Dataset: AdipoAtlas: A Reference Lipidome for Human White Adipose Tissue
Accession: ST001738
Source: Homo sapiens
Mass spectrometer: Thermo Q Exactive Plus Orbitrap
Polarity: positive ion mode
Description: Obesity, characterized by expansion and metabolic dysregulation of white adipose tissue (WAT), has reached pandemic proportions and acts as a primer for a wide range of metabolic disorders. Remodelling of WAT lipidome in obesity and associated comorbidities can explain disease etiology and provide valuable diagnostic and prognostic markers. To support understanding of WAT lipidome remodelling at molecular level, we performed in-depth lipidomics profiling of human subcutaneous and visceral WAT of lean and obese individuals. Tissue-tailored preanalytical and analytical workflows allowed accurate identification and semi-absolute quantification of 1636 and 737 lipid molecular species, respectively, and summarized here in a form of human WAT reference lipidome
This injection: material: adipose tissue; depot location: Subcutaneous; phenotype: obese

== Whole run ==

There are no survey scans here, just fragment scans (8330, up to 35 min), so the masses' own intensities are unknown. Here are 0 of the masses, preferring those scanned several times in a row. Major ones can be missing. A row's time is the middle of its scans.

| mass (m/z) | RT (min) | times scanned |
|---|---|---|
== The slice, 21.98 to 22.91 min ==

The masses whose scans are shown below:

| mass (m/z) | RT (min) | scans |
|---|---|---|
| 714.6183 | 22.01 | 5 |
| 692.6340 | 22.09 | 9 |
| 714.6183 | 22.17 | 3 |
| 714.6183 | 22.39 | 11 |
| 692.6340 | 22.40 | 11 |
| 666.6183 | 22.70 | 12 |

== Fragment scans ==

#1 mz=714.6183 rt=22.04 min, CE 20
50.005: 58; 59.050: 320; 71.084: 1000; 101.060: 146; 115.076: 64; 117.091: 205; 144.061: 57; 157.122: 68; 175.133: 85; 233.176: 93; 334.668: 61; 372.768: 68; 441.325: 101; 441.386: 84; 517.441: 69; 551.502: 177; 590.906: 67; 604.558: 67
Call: Ion formula probably C47H81NNaO2+. Another ion of the same compound would help confirm this.

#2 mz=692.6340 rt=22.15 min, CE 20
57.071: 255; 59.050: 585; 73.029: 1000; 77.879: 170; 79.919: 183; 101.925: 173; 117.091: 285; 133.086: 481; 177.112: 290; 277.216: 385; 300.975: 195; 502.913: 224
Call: Ion formula probably C47H82NO2+.

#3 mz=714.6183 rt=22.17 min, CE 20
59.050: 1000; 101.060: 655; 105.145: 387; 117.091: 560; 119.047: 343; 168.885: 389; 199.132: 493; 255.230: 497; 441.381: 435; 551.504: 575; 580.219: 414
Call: Ion formula probably C47H81NNaO2+. Another ion of the same compound would help confirm this.

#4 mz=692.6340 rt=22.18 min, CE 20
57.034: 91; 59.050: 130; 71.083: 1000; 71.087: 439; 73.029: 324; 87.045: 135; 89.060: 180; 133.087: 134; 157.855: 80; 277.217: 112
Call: Ion formula probably C47H82NO2+. A better scan would help confirm this. Much of the strong signal is not assigned to this ion.

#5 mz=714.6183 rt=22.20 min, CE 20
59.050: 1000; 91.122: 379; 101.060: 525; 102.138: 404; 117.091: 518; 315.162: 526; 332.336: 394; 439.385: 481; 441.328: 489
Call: Ion formula probably C47H81NNaO2+. Another ion of the same compound would help confirm this.

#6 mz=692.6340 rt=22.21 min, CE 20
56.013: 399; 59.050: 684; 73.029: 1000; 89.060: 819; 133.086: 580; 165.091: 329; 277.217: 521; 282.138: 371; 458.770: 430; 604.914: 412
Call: Ion formula probably C47H82NO2+. A better scan would help confirm this.

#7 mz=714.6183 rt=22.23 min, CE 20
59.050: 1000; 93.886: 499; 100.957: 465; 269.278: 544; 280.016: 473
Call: Ion formula probably C47H81NNaO2+. Another ion of the same compound would help confirm this. Much of the strong signal is not assigned to this ion.

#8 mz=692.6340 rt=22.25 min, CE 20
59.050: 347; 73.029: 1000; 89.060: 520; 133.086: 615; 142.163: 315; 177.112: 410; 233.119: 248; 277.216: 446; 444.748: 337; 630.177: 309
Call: Ion formula probably C47H82NO2+.

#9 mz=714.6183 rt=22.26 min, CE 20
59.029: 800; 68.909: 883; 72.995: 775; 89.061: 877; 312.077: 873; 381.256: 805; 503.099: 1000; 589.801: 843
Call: Ion formula probably C47H81NNaO2+. Another ion of the same compound would help confirm this. Much of the strong signal is not assigned to this ion.

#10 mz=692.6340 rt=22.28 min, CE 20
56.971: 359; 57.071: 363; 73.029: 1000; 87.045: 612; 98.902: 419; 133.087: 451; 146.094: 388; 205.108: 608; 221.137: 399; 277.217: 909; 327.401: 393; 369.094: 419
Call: Ion formula probably C47H82NO2+. A better scan would help confirm this.

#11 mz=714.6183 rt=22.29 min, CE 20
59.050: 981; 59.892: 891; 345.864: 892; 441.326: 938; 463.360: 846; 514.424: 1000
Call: Ion formula probably C47H81NNaO2+. Another ion of the same compound would help confirm this. Much of the strong signal is not assigned to this ion.

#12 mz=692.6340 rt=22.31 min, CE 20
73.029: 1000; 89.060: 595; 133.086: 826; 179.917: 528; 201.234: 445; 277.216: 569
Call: Ion formula probably C47H82NO2+. A better scan would help confirm this.
Chance of each structure for C47H78O2 [M+NH4]+:
  CCCCCC=CCC=CCC=CCCCCC(=O)OC1CCC2(C)C(=CCC3C2CCC2(C)C(C(C)CCC(CC)C(C)C)CCC32)C1, p=0.06
  none of these, p=0.94

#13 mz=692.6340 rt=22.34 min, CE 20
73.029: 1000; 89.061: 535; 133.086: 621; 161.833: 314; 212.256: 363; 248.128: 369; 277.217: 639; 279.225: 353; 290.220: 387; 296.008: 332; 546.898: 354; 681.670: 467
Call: Ion formula probably C47H82NO2+. A better scan would help confirm this. Much of the strong signal is not assigned to this ion.

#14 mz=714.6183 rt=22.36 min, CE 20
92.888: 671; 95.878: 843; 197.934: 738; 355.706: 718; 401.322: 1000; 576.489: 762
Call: Ion formula probably C47H81NNaO2+. Another ion of the same compound would help confirm this. Much of the strong signal is not assigned to this ion.

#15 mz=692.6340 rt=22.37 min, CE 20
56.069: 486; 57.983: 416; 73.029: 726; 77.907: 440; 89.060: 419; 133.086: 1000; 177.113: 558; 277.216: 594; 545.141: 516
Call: Ion formula probably C47H82NO2+. A better scan would help confirm this. Much of the strong signal is not assigned to this ion.

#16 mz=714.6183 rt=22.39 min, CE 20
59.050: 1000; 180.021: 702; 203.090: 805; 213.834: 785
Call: Ion formula probably C47H81NNaO2+. Another ion of the same compound would help confirm this.

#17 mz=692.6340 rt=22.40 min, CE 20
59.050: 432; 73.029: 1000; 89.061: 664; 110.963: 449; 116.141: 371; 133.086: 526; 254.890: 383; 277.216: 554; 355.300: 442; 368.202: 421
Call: Ion formula probably C47H82NO2+. A better scan would help confirm this.
Chance of each structure for C47H78O2 [M+NH4]+:
  CCCCCC=CCC=CCC=CCCCCC(=O)OC1CCC2(C)C(=CCC3C2CCC2(C)C(C(C)CCC(CC)C(C)C)CCC32)C1, p=0.06
  none of these, p=0.94

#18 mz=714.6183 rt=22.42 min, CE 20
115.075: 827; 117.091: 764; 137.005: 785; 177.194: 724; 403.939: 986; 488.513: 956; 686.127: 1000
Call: Ion formula probably C47H81NNaO2+. Another ion of the same compound would help confirm this. Much of the strong signal is not assigned to this ion.

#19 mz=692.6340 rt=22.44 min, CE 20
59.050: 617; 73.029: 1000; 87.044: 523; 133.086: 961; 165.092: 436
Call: Ion formula probably C47H82NO2+. A better scan would help confirm this.
Chance of each structure for C47H78O2 [M+NH4]+:
  CCCCCC=CCC=CCC=CCCCCC(=O)OC1CCC2(C)C(=CCC3C2CCC2(C)C(C(C)CCC(CC)C(C)C)CCC32)C1, p=0.06
  none of these, p=0.94

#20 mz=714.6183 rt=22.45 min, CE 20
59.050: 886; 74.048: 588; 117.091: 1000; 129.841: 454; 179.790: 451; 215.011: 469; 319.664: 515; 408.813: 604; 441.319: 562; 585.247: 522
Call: Ion formula probably C47H81NNaO2+. Another ion of the same compound would help confirm this. Much of the strong signal is not assigned to this ion.

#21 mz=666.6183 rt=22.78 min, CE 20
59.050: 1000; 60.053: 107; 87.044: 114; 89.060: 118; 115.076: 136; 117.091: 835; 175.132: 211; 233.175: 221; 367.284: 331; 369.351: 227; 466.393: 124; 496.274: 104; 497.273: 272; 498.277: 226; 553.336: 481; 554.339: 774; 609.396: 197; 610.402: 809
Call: Ion formula C45H80NO2+; adduct and structure open. A better scan would help confirm this. Much of the strong signal is not assigned to this ion.

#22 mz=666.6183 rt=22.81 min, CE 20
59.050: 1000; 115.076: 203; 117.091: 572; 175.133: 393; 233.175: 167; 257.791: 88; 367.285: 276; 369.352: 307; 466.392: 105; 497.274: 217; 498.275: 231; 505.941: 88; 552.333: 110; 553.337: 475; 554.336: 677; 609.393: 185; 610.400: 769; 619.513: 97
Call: Ion formula C45H80NO2+; adduct and structure open. A better scan would help confirm this. Much of the strong signal is not assigned to this ion.

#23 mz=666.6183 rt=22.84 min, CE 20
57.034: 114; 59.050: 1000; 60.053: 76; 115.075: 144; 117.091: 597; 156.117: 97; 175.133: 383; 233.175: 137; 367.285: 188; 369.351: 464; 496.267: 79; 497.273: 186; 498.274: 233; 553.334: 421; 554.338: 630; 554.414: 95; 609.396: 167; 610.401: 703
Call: Ion formula C45H80NO2+; adduct and structure open. A better scan would help confirm this. Much of the strong signal is not assigned to this ion.

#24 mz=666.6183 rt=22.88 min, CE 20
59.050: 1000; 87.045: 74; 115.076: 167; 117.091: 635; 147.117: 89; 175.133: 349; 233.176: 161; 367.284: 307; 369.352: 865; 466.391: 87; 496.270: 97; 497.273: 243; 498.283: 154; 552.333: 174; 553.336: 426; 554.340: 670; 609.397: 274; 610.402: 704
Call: Ion formula C45H80NO2+; adduct and structure open. A better scan would help confirm this.

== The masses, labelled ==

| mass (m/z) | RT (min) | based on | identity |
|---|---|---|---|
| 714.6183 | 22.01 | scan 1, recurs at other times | tentatively C47H81NNaO2+ (perhaps background, or a peak's tail) |
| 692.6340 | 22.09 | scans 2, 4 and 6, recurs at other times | tentatively C47H82NO2+ (perhaps background, or a peak's tail) |
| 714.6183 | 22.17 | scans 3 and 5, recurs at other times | tentatively C47H81NNaO2+ (perhaps background, or a peak's tail) |
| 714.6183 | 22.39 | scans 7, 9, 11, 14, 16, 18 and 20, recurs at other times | tentatively C47H81NNaO2+ (the spectrum may be mixed) (perhaps background, or a peak's tail) |
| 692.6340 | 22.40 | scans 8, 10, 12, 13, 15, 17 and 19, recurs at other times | tentatively C47H82NO2+ (perhaps background, or a peak's tail) |
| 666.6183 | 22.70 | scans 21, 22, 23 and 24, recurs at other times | probably C45H80NO2+ (the spectrum may be mixed) (perhaps background, or a peak's tail) |